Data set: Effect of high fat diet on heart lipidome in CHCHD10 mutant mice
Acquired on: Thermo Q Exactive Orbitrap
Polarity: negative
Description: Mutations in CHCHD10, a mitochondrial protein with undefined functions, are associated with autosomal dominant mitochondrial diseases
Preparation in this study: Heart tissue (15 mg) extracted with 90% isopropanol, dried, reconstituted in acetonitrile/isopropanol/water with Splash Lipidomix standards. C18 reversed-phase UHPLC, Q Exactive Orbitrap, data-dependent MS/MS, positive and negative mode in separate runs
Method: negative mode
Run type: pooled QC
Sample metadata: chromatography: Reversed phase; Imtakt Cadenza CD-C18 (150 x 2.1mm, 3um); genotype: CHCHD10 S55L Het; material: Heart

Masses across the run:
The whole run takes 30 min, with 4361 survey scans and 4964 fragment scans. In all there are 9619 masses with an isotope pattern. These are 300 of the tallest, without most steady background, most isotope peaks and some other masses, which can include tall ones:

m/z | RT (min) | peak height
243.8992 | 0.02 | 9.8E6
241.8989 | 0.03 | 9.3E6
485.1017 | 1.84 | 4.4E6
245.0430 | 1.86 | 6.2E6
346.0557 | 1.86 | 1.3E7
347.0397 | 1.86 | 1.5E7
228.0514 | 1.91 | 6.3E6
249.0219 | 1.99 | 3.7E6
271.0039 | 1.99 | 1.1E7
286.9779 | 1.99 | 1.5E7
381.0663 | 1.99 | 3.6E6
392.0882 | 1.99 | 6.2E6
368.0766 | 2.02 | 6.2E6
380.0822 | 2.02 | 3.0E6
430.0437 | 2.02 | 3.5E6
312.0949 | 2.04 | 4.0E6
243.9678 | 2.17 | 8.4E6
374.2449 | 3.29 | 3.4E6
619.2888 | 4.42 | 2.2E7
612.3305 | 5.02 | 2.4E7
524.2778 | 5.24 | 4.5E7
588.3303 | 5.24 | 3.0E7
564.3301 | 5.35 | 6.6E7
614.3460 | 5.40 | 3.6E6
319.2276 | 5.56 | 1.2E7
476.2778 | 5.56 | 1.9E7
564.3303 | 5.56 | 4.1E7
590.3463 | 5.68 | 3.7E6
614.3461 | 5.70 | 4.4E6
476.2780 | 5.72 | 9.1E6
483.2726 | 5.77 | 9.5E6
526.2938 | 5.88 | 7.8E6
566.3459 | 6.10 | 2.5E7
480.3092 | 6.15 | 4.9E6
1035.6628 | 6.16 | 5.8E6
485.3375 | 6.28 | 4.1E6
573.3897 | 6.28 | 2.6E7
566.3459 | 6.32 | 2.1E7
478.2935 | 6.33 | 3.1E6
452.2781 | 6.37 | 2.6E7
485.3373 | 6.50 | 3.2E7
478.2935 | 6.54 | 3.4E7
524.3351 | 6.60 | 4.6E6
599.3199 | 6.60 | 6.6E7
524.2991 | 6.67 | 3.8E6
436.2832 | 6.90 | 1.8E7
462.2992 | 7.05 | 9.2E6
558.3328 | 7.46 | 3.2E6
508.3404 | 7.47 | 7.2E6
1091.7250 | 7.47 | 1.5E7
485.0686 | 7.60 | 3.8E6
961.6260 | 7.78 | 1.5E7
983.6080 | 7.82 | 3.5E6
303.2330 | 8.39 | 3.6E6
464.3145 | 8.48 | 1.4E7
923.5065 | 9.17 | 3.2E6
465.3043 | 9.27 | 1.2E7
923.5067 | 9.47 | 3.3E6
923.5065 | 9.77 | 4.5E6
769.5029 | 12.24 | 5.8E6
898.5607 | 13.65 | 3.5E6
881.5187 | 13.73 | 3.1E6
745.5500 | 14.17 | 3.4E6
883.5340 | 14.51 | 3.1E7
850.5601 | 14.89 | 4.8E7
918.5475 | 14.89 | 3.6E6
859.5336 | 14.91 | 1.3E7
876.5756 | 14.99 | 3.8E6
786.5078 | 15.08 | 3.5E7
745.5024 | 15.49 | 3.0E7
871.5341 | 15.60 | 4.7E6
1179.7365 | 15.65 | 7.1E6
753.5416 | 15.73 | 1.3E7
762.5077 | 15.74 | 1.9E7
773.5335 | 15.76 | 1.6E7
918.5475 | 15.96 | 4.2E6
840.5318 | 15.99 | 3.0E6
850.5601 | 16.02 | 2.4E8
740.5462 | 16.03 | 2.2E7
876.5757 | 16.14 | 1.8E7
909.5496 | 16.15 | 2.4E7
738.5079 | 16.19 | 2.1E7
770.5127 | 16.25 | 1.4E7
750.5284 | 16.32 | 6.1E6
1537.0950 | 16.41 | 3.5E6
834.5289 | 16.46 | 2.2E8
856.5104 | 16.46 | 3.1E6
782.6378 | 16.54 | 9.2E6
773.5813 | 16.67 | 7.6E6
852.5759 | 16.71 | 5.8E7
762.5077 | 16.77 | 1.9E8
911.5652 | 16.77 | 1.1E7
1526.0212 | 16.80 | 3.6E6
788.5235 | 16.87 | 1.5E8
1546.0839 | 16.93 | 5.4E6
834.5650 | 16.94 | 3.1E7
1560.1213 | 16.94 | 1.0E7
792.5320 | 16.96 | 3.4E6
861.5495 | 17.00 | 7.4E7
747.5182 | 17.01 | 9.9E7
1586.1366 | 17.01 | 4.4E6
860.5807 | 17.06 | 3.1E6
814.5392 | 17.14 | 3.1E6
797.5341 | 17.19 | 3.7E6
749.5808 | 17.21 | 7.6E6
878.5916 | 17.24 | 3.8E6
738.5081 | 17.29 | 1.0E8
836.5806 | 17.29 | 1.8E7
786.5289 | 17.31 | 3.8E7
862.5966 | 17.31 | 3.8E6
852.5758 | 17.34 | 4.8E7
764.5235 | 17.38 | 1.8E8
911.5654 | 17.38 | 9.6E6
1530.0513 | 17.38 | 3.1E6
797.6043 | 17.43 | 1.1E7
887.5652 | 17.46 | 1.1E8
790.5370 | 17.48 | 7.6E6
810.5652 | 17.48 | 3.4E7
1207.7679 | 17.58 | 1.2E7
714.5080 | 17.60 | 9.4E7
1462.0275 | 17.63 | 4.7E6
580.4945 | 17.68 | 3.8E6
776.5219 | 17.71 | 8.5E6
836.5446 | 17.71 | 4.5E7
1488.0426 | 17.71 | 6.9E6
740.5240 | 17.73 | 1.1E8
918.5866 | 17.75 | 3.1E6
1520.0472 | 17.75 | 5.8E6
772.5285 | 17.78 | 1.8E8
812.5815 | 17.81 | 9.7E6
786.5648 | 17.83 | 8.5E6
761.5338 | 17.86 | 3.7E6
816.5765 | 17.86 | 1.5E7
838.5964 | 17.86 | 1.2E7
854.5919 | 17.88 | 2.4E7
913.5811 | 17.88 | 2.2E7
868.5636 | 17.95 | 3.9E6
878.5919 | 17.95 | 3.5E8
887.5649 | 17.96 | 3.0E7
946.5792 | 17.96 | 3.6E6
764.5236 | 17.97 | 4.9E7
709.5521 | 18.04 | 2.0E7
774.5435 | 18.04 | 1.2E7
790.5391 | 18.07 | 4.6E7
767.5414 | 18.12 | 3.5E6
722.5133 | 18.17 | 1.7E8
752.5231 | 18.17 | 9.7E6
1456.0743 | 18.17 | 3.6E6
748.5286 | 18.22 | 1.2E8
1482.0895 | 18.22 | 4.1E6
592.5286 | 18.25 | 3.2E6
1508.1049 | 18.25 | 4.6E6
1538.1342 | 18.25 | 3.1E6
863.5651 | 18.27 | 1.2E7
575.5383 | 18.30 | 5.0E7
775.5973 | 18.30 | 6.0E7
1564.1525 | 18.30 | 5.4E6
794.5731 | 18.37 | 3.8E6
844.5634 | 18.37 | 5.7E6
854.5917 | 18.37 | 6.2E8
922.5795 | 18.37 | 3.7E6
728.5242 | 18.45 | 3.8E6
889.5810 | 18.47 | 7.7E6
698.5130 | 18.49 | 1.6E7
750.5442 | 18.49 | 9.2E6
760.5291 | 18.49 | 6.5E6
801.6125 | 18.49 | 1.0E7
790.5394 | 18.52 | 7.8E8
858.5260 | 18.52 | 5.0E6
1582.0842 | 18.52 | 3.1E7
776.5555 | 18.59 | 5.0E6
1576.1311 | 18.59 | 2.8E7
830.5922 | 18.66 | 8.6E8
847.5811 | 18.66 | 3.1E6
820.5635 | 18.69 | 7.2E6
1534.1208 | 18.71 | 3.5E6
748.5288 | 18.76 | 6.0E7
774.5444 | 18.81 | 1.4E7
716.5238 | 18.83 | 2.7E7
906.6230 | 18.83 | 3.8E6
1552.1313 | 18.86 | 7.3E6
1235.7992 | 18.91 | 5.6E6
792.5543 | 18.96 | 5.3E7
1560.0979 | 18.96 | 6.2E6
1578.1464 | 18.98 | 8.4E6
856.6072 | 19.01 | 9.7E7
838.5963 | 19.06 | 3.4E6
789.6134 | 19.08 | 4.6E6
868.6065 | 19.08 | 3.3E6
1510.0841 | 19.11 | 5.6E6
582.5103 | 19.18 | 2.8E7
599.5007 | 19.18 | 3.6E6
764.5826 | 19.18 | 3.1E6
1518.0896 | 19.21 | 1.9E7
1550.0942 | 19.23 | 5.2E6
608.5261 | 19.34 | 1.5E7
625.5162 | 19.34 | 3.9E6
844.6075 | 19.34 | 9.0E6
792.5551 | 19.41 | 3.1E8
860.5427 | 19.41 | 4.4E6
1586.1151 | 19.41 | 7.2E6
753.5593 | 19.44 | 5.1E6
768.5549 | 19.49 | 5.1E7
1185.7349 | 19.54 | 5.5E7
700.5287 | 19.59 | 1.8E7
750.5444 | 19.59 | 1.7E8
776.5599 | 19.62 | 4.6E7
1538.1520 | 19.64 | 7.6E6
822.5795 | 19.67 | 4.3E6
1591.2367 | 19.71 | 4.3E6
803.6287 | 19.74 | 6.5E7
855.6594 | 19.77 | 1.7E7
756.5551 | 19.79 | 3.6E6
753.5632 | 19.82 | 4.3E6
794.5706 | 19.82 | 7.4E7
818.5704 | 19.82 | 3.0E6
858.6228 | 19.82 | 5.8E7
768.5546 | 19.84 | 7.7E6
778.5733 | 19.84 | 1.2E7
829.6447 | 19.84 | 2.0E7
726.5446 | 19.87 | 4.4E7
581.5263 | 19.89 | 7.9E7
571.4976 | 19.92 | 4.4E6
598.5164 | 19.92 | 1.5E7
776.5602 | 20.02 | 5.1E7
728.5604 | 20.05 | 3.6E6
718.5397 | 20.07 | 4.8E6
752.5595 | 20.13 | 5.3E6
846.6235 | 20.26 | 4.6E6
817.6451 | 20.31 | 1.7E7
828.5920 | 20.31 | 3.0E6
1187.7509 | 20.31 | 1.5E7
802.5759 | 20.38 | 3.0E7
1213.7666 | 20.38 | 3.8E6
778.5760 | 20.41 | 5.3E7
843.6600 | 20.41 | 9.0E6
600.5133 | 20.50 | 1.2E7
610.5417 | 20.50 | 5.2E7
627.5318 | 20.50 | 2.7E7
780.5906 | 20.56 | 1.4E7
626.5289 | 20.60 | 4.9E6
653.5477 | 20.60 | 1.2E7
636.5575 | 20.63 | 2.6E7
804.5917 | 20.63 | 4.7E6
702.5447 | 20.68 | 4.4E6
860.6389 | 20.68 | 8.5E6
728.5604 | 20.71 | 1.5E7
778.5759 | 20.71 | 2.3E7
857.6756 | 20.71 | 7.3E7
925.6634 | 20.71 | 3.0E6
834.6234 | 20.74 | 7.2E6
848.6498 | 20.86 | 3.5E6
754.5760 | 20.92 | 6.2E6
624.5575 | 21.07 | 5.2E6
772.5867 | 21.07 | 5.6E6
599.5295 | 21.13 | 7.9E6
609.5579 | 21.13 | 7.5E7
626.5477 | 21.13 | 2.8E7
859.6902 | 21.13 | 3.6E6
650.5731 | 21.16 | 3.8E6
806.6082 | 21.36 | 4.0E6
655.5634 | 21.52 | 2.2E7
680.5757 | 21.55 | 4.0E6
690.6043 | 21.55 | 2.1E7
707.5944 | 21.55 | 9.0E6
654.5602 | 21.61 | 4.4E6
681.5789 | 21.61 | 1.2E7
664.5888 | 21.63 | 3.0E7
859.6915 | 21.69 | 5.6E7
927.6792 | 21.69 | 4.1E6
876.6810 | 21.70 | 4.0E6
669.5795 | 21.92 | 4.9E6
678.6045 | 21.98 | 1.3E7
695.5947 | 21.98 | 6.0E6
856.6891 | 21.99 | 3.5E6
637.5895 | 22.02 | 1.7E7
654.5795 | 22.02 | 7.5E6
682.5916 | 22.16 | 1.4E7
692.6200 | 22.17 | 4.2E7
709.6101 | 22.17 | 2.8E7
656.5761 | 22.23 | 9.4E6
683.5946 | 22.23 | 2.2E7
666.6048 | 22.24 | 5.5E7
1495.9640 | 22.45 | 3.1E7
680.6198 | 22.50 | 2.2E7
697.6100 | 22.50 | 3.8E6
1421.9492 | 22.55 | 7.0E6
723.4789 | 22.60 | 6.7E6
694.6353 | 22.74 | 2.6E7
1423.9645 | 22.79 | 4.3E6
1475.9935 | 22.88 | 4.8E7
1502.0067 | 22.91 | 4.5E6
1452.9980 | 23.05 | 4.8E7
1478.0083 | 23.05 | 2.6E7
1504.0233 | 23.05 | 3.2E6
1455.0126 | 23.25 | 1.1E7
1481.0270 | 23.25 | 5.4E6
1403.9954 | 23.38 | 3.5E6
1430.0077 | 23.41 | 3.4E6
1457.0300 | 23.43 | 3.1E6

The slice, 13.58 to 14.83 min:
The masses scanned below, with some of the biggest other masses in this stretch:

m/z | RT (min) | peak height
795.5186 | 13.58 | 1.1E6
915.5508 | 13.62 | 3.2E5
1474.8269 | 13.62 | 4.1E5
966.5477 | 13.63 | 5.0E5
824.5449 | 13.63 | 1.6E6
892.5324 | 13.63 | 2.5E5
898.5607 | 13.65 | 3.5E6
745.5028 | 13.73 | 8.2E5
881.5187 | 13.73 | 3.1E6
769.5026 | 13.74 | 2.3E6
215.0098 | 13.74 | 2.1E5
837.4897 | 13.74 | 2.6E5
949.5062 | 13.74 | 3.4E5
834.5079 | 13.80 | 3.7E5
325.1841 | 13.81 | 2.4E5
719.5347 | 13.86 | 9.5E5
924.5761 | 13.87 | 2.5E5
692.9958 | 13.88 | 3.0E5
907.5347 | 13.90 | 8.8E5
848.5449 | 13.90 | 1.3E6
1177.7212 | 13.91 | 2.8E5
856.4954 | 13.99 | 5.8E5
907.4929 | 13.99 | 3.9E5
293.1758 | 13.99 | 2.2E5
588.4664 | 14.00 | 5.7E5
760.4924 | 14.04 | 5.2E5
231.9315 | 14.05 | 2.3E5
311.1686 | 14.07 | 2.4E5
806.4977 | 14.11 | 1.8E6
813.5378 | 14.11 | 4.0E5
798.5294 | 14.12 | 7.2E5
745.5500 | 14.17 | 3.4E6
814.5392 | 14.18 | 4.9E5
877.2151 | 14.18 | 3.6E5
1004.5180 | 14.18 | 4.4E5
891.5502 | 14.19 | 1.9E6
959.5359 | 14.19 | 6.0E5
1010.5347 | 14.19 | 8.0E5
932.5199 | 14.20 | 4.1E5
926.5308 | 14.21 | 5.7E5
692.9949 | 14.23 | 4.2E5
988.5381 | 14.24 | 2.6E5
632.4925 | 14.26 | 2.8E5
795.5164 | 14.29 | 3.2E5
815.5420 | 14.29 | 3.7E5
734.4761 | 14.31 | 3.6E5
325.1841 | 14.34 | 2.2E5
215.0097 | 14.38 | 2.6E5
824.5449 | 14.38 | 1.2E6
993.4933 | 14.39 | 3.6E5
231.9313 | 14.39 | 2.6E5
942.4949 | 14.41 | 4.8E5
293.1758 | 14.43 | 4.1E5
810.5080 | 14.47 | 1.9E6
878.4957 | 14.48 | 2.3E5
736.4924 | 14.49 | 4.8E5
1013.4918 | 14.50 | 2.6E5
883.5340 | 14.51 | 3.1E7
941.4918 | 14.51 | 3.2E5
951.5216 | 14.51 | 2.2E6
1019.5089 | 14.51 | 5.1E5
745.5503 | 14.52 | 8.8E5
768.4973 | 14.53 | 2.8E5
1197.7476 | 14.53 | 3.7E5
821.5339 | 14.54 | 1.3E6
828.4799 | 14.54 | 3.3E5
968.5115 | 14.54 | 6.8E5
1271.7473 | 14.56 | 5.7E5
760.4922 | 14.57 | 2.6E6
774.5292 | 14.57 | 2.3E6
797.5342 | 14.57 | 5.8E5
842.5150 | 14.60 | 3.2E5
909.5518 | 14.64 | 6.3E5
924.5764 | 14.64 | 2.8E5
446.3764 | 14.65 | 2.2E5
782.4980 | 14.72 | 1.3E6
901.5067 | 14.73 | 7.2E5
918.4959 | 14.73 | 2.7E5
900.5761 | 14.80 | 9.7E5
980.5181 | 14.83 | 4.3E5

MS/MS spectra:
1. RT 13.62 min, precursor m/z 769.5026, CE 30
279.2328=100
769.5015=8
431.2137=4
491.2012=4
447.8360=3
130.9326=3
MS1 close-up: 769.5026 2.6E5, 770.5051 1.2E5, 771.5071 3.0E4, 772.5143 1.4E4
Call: Ion formula probably C42H74O10P-.
Annotated peaks:
  769.5015 C42H74O10P- precursor
  279.2328 C18H31O2-

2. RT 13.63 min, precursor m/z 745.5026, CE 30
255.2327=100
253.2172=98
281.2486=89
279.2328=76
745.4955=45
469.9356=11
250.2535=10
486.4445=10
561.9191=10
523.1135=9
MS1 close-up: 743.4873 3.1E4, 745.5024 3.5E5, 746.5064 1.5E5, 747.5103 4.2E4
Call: Ion formula probably C40H74O10P-.
Annotated peaks:
  745.4955 C40H74O10P- precursor
  281.2486 C18H33O2-
  279.2328 C18H31O2-
  255.2327 C16H31O2-
  253.2172 C16H29O2-

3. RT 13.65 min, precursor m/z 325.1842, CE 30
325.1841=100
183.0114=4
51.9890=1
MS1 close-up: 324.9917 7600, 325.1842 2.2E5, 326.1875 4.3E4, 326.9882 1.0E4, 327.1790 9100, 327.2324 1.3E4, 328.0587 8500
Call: Likely formula C18H30O3S ([M-H]-, ion C18H29O3S-). A better scan would help confirm this. (p = 0.71).
Chance of each structure for C18H30O3S [M-H]-:
  Dodecylbenzenesulfonic acid, CCCCCCCCCCCCc1ccc(S(=O)(=O)O)cc1, p=25%
  2-dodecylbenzenesulfonic acid, CCCCCCCCCCCCc1ccccc1S(=O)(=O)O, p=4%
  4-dodecan-3-ylbenzenesulfonic acid, CCCCCCCCCC(CC)c1ccc(S(=O)(=O)O)cc1, p=3%
  something else, p=68%
Annotated peaks:
  325.1841 C18H29O3S- precursor
  183.0114 C8H7O3S-

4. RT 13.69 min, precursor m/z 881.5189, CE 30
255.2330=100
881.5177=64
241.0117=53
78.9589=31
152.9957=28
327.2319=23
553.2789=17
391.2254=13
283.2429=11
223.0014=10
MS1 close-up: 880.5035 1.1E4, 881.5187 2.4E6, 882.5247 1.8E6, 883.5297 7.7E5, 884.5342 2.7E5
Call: The fragments point to phosphatidylinositol: PI 16:0_22:6, C47H79O13P, [M-H]-. Chain lengths come from the fragments; sn-positions and double-bond positions are open.
Annotated peaks:
  881.5177 C47H78O13P- precursor
  553.2789 C25H46O11P-
  391.2254 C19H36O6P-
  327.2319 C22H31O2-
  283.2429 C21H31-
  255.2330 C16H31O2-
  241.0117 C6H10O8P-
  223.0014 C6H8O7P-
  152.9957 C3H6O5P-
  78.9589 O3P-

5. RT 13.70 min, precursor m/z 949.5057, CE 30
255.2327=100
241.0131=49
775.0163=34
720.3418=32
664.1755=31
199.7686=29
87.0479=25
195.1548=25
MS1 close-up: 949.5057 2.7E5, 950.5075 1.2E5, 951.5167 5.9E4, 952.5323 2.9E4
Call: Appears at about the same time as scan 4, and the two masses fit one molecule, C47H79O13P, as [M-H]- there and [M-H+HCOONa]- here. That would make the ion C48H79NaO15P-.

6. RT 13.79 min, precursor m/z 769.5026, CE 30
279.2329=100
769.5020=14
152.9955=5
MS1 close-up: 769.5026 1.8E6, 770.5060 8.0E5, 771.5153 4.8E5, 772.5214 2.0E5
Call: Level 3: PG 18:2_18:2 | C42H75O10P | [M-H]-. Chain lengths come from the fragments; sn-positions and double-bond positions are open.
Annotated peaks:
  769.5020 C42H74O10P- precursor
  279.2329 C18H31O2-
  152.9955 C3H6O5P-

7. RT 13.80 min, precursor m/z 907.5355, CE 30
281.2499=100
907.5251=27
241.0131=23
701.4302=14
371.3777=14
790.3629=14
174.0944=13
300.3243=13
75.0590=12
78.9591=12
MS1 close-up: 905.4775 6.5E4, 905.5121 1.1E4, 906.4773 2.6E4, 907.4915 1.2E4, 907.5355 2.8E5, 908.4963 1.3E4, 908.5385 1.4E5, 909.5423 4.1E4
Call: Ion formula probably C49H80O13P-.

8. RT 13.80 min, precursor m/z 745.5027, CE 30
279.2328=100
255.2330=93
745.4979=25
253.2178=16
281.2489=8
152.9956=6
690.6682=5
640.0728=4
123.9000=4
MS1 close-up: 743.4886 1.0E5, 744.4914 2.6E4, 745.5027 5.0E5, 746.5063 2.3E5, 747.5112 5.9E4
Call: Lipid: PG 16:0_18:2 (C40H75O10P, [M-H]-).
Annotated peaks:
  745.4979 C40H74O10P- precursor
  281.2489 C18H33O2-
  279.2328 C18H31O2-
  255.2330 C16H31O2-
  253.2178 C16H29O2-
  152.9956 C3H6O5P-

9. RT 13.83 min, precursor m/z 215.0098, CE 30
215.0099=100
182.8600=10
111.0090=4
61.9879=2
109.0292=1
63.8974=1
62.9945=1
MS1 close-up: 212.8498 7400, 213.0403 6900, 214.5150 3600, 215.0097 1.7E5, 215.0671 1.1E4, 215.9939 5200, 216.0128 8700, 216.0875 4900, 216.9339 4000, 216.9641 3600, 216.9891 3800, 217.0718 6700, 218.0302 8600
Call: Likely inorganic or metal-containing ion. (p = 0.80)

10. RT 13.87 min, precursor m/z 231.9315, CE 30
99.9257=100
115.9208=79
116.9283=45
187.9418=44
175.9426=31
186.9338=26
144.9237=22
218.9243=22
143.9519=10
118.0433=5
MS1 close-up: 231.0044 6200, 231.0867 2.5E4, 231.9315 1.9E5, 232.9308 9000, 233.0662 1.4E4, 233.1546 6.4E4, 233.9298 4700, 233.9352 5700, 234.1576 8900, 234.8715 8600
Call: Likely inorganic or metal-containing ion. (p = 0.80)

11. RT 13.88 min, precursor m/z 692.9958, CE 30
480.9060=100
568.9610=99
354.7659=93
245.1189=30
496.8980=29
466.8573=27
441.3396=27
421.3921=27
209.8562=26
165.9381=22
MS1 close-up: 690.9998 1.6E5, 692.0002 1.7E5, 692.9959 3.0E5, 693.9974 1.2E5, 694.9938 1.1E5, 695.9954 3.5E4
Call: Likely inorganic or metal-containing ion. (p = 0.80)

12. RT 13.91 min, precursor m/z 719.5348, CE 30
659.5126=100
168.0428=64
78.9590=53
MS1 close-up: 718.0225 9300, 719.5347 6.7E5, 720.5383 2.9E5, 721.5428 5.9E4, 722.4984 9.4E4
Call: Level 3: SM 32:1;O2 | C37H75N2O6P | [M+HCOO]-. Sum composition; the individual chains are not resolved.
Annotated peaks:
  659.5126 C36H72N2O6P- (C2H4O2 lost)
  168.0428 C4H11NO4P-
  78.9590 O3P-

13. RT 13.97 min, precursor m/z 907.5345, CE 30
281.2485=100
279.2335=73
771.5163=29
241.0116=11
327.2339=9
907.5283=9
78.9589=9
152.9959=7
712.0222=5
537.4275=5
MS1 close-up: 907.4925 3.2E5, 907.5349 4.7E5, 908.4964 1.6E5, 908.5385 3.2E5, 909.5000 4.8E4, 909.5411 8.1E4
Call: Level 3: PI 18:1_22:6 | C49H81O13P | [M-H]-. Chain lengths come from the fragments; sn-positions and double-bond positions are open.
Annotated peaks:
  907.5283 C49H80O13P- precursor
  771.5163 C42H76O10P-
  537.4275 C29H62O6P-
  327.2339 C22H31O2-
  281.2485 C18H33O2-
  279.2335 C18H31O2-
  241.0116 C6H10O8P-
  152.9959 C3H6O5P-
  78.9589 O3P-

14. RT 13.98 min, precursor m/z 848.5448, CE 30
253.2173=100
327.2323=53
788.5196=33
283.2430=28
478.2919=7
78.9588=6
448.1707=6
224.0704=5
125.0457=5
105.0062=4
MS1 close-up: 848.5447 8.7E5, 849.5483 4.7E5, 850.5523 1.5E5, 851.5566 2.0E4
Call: Level 3: PC 16:1_22:6 | C46H78NO8P | [M+HCOO]-.
Annotated peaks:
  327.2323 C22H31O2-
  283.2430 C21H31-
  253.2173 C16H29O2-
  125.0457 C3H9O5-
  78.9588 O3P-

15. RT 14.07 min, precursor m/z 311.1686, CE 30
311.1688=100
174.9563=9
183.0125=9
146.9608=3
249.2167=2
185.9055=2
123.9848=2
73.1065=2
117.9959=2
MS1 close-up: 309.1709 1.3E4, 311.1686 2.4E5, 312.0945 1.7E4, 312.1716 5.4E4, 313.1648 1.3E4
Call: Ion formula probably C17H27O3S-. This spectrum alone may not be enough to confirm it.

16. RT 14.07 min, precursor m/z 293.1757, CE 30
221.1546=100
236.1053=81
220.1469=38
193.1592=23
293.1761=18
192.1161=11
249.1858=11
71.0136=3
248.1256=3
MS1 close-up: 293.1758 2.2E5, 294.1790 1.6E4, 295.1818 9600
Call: [M-H]- of C17H26O4; probably CC(C)(C)C1=CC(O)(CCC(=O)O)C=C(C(C)(C)C)C1=O or a near isomer. (p = 0.82). Likely class: Prenol lipids.
Chance of each structure for C17H26O4 [M-H]-:
  CC(C)(C)C1=CC(O)(CCC(=O)O)C=C(C(C)(C)C)C1=O, p=44%
  something else, p=56%
Annotated peaks:
  293.1761 C17H25O4- precursor
  249.1858 C16H25O2- (CO2 lost)
  236.1053 C13H16O4-•
  221.1546 C14H21O2- (C3H4O2 lost)
  220.1469 C14H20O2-•
  193.1592 C13H21O-
  192.1161 C12H16O2-•

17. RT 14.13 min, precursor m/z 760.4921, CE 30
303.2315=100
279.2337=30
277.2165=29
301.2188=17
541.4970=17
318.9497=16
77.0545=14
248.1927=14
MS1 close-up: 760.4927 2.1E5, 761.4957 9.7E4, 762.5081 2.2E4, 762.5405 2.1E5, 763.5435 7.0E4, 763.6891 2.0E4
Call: Ion formula C43H71NO8P-; adduct and structure open.

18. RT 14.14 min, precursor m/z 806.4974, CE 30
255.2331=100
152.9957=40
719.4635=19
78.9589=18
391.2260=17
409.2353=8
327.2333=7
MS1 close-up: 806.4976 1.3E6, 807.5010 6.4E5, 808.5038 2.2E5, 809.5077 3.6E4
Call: Fragments are those of a phosphatidylserine. Mass fits PS 16:0_22:6, C44H74NO10P, as [M-H]-. Chain lengths come from the fragments; sn-positions and double-bond positions are open.
Annotated peaks:
  719.4635 C41H68O8P- (C3H5NO2 lost)
  409.2353 C19H38O7P-
  391.2260 C19H36O6P-
  327.2333 C22H31O2-
  255.2331 C16H31O2-
  152.9957 C3H6O5P-
  78.9589 O3P-

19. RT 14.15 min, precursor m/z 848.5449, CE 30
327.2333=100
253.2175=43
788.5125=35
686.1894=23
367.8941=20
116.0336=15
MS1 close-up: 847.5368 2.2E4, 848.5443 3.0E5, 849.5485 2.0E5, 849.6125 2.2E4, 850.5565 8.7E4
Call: Probably PC 38:7, C46H78NO8P, as [M+HCOO]-. (p = 0.81).
Annotated peaks:
  327.2333 C22H31O2-
  253.2175 C16H29O2-

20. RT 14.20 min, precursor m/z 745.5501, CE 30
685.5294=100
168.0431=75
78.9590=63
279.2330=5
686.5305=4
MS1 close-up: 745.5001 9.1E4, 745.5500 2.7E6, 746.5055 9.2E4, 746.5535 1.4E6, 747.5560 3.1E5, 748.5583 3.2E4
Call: Lipid: SM 34:2;O2 (C39H77N2O6P, [M+HCOO]-). Only the total of carbons and double bonds is known.
Annotated peaks:
  685.5294 C38H74N2O6P- (C2H4O2 lost)
  279.2330 C18H31O2-
  168.0431 C4H11NO4P-
  78.9590 O3P-

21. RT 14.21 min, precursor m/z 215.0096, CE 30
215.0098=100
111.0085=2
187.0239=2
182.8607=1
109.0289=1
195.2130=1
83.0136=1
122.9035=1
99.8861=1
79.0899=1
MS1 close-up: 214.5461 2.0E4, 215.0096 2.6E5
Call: Ion formula probably C10H3N2O4-. A better scan would help confirm this.

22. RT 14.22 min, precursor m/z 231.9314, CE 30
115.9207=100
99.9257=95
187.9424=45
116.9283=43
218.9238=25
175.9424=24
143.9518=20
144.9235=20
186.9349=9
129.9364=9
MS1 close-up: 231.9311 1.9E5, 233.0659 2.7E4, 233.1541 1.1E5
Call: Likely inorganic or metal-containing ion. (p = 0.80)

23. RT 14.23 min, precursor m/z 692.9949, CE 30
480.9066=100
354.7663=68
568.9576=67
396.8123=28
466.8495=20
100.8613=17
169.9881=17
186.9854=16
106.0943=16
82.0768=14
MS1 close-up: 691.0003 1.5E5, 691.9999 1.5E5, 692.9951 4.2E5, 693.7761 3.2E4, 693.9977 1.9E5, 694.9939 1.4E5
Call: Likely inorganic or metal-containing ion. (p = 0.80)

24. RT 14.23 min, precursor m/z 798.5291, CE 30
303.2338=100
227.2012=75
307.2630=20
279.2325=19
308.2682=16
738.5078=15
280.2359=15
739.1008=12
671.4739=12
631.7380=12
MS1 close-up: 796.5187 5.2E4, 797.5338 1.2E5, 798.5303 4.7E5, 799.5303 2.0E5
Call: The fragments point to phosphatidylcholine: PC 14:0_20:4, C42H76NO8P, [M+HCOO]-. Chain lengths come from the fragments; sn-positions and double-bond positions are open.
Annotated peaks:
  738.5078 C41H73NO8P- (C2H4O2 lost)
  303.2338 C20H31O2-
  279.2325 C18H31O2-
  227.2012 C14H27O2-

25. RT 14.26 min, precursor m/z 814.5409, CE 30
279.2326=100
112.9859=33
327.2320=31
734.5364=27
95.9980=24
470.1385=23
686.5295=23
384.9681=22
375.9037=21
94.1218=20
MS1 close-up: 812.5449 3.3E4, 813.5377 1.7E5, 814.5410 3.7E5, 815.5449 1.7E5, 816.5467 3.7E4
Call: Likely formula C47H78NO8P ([M-H]-, ion C47H77NO8P-). A better scan would help confirm this. (p = 0.92).
Annotated peaks:
  686.5295 C42H73NO4P-
  327.2320 C22H31O2-
  279.2326 C18H31O2-

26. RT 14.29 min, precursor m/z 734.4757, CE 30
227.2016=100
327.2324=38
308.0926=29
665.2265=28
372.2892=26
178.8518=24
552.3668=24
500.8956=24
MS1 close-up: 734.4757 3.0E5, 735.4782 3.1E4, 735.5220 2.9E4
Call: Probably PE 36:6, C41H70NO8P, as [M-H]-. (p = 0.83).
Annotated peaks:
  552.3668 C27H55NO8P-
  327.2324 C22H31O2-
  308.0926 C18H14NO4-
  227.2016 C14H27O2-

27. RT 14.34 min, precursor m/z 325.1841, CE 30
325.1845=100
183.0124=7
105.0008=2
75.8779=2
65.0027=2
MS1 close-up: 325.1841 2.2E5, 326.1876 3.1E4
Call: Ion formula probably C18H29O3S-. (p = 0.55).
Annotated peaks:
  325.1845 C18H29O3S- precursor
  183.0124 C8H7O3S-
  105.0008 C3H5O2S-
  65.0027 C4HO-

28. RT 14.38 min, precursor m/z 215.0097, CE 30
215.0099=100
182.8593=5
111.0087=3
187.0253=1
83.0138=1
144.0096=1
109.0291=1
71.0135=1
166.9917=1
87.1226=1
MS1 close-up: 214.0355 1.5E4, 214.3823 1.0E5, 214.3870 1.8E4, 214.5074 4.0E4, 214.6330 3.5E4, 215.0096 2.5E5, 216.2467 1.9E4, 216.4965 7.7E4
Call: Ion formula probably C10H3N2O4-.

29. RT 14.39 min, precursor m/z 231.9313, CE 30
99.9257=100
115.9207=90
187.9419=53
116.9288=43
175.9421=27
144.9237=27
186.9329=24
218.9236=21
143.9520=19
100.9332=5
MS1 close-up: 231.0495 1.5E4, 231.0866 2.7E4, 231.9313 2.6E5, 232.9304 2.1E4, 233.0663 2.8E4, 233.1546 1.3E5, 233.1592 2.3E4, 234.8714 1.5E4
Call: Likely inorganic or metal-containing ion. (p = 0.80)

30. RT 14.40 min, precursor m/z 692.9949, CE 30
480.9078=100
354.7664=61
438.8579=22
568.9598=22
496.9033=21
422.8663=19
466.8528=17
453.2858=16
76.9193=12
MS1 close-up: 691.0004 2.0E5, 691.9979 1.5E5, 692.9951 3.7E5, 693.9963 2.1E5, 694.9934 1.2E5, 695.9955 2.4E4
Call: Likely inorganic or metal-containing ion. (p = 0.80)

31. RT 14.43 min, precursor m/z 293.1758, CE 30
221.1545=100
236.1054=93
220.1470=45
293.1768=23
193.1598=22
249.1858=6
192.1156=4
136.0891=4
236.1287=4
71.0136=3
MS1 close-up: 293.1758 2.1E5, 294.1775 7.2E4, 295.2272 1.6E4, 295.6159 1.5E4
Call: [M-H]- of C17H26O4; probably CC(C)(C)C1=CC(O)(CCC(=O)O)C=C(C(C)(C)C)C1=O or a near isomer. (p = 0.82).
Chance of each structure for C17H26O4 [M-H]-:
  CC(C)(C)C1=CC(O)(CCC(=O)O)C=C(C(C)(C)C)C1=O, p=44%
  something else, p=56%
Annotated peaks:
  293.1768 C17H25O4- precursor
  249.1858 C16H25O2- (CO2 lost)
  236.1054 C13H16O4-•
  221.1545 C14H21O2- (C3H4O2 lost)
  220.1470 C14H20O2-•
  193.1598 C13H21O-

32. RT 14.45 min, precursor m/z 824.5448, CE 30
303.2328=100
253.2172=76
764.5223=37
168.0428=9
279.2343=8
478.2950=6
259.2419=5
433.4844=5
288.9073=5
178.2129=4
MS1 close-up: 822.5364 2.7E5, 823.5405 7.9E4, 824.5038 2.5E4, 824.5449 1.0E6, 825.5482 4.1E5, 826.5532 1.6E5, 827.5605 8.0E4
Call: The fragments point to phosphatidylcholine: PC 16:1_20:4, C44H78NO8P, [M+HCOO]-.
Annotated peaks:
  764.5223 C43H75NO8P- (C2H4O2 lost)
  478.2950 C23H45NO7P-
  303.2328 C20H31O2-
  253.2172 C16H29O2-
  168.0428 C4H11NO4P-

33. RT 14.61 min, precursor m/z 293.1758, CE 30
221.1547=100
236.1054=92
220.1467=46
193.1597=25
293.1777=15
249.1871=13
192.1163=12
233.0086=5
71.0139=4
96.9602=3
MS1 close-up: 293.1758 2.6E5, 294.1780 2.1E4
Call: [M-H]- of C17H26O4; probably CC(C)(C)C1=CC(O)(CCC(=O)O)C=C(C(C)(C)C)C1=O or a near isomer. (p = 0.83). Likely class: Prenol lipids.
Chance of each structure for C17H26O4 [M-H]-:
  CC(C)(C)C1=CC(O)(CCC(=O)O)C=C(C(C)(C)C)C1=O, p=44%
  something else, p=56%
Annotated peaks:
  293.1777 C17H25O4- precursor
  236.1054 C13H16O4-•
  221.1547 C14H21O2- (C3H4O2 lost)
  220.1467 C14H20O2-•
  193.1597 C13H21O-
  192.1163 C12H16O2-•

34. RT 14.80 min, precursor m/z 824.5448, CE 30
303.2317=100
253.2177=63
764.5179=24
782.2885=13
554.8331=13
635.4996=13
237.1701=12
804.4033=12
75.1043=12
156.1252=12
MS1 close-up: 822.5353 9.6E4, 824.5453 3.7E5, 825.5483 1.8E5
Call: Ion formula C45H79NO10P-; adduct and structure open.

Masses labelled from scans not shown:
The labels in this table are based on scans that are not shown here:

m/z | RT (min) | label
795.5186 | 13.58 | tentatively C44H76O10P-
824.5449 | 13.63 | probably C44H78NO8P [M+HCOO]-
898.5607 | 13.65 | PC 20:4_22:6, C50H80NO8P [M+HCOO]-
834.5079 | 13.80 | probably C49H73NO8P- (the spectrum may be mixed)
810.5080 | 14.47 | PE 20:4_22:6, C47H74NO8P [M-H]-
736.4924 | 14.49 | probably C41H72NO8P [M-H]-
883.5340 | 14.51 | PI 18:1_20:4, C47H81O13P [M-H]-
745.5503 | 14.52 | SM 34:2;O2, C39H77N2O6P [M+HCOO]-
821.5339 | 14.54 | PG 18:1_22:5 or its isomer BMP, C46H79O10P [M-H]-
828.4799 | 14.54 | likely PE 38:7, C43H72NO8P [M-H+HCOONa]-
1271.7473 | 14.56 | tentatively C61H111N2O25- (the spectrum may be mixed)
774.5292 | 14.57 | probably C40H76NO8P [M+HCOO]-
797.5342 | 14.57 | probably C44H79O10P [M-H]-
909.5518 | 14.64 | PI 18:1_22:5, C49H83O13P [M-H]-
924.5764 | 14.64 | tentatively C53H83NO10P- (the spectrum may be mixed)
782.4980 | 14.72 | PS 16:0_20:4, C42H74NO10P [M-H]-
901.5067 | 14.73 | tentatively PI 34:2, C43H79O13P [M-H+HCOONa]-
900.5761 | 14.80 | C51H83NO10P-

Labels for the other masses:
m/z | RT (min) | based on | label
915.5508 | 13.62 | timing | probably [M+NO3]- of the molecule that gives 898.5607 (PC 20:4_22:6)
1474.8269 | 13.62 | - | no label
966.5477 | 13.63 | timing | probably [M+HCOO+HCOONa]- of the molecule that gives 898.5607 (PC 20:4_22:6)
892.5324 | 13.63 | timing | probably [M+HCOO+HCOONa]- of the molecule that gives 824.5449 (C44H78NO8P)
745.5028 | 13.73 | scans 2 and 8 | PG 16:0_18:2 or its isomer BMP, C40H75O10P [M-H]-
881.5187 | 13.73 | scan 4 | PI 16:0_22:6, C47H79O13P [M-H]-
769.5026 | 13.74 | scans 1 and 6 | PG 18:2_18:2 or its isomer BMP, C42H75O10P [M-H]-
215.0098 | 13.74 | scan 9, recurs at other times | probably an inorganic or metal-containing ion (perhaps background, or a peak's tail)
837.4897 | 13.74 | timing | probably [M-H+HCOONa]- of the molecule that gives 769.5026 (PG 18:2_18:2 or its isomer BMP)
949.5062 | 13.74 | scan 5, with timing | probably [M-H+HCOONa]- of the molecule that gives 881.5187 (PI 16:0_22:6)
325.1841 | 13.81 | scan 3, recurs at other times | probably C18H30O3S [M-H]- (perhaps background, or a peak's tail)
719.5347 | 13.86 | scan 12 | SM 32:1;O2, C37H75N2O6P [M+HCOO]-
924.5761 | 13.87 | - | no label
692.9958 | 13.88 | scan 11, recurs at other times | probably an inorganic or metal-containing ion (perhaps background, or a peak's tail)
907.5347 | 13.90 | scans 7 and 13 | PI 18:1_22:6, C49H81O13P [M-H]-
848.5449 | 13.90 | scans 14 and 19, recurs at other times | PC 16:1_22:6, C46H78NO8P [M+HCOO]- (perhaps background, or a peak's tail)
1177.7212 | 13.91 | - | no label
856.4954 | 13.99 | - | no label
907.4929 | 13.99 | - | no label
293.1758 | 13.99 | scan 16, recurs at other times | likely CC(C)(C)C1=CC(O)(CCC(=O)O)C=C(C(C)(C)C)C1=O or an isomer, C17H26O4 [M-H]-, usually a lab contaminant (perhaps background, or a peak's tail)
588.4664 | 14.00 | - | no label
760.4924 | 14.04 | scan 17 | probably C43H71NO8P-
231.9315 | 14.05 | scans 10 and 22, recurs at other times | probably an inorganic or metal-containing ion (perhaps background, or a peak's tail)
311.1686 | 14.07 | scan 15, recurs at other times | tentatively C17H27O3S- (perhaps background, or a peak's tail)
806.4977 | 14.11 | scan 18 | PS 16:0_22:6, C44H74NO10P [M-H]-
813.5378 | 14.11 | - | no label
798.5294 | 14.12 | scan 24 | PC 14:0_20:4, C42H76NO8P [M+HCOO]-
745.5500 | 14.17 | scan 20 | SM 34:2;O2, C39H77N2O6P [M+HCOO]-
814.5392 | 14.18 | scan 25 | probably C47H78NO8P [M-H]-
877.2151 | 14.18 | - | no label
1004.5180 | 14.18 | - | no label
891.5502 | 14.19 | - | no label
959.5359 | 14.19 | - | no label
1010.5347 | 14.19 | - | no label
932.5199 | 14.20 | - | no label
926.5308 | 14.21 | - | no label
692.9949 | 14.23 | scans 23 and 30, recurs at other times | probably an inorganic or metal-containing ion (perhaps background, or a peak's tail)
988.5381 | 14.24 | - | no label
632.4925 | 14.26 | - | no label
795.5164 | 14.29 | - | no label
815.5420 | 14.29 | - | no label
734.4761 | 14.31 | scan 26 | likely PE 36:6, C41H70NO8P [M-H]-
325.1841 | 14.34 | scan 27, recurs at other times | tentatively C18H29O3S- (perhaps background, or a peak's tail)
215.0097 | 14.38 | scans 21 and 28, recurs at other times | tentatively C10H3N2O4- (perhaps background, or a peak's tail)
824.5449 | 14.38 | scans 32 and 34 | PC 16:1_20:4, C44H78NO8P [M+HCOO]-
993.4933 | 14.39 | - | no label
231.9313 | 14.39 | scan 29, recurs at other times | probably an inorganic or metal-containing ion (perhaps background, or a peak's tail)
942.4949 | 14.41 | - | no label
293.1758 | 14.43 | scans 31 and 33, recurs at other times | likely CC(C)(C)C1=CC(O)(CCC(=O)O)C=C(C(C)(C)C)C1=O or an isomer, C17H26O4 [M-H]-, usually a lab contaminant (perhaps background, or a peak's tail)
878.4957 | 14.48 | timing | probably [M-H+HCOONa]- of the molecule that gives 810.5080 (PE 20:4_22:6)
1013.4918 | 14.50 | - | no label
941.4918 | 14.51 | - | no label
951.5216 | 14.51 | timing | probably [M-H+HCOONa]- of the molecule that gives 883.5340 (PI 18:1_20:4)
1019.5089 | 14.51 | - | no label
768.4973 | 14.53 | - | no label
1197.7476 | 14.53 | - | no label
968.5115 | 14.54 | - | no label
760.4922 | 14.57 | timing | probably [M-H]- of the molecule that gives 828.4799 (likely PE 38:7)
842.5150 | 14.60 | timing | probably [M+HCOO+HCOONa]- of the molecule that gives 774.5292 (C40H76NO8P)
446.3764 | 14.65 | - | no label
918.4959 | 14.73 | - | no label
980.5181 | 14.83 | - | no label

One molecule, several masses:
- At 13.63 min, 2 masses probably come from one molecule, C44H78NO8P: 824.5449 [M+HCOO]- and 892.5324 [M+HCOO+HCOONa]-.
- At 13.65 min, 3 masses probably come from one molecule, PC 20:4_22:6 (C50H80NO8P): 898.5607 [M+HCOO]-, 915.5508 [M+NO3]- and 966.5477 [M+HCOO+HCOONa]-.
- At 13.73 min, 2 masses probably come from one molecule, PI 16:0_22:6 (C47H79O13P): 881.5187 [M-H]- and 949.5062 [M-H+HCOONa]-.
- At 13.74 min, 2 masses probably come from one molecule, PG 18:2_18:2 or its isomer BMP (C42H75O10P): 769.5026 [M-H]- and 837.4897 [M-H+HCOONa]-.
- At 14.47 min, 2 masses probably come from one molecule, PE 20:4_22:6 (C47H74NO8P): 810.5080 [M-H]- and 878.4957 [M-H+HCOONa]-.
- At 14.51 min, 2 masses probably come from one molecule, PI 18:1_20:4 (C47H81O13P): 883.5340 [M-H]- and 951.5216 [M-H+HCOONa]-.
- At 14.54 min, 2 masses probably come from one molecule, likely PE 38:7 (C43H72NO8P): 828.4799 [M-H+HCOONa]- and 760.4922 [M-H]-.
- At 14.57 min, 2 masses probably come from one molecule, C40H76NO8P: 774.5292 [M+HCOO]- and 842.5150 [M+HCOO+HCOONa]-.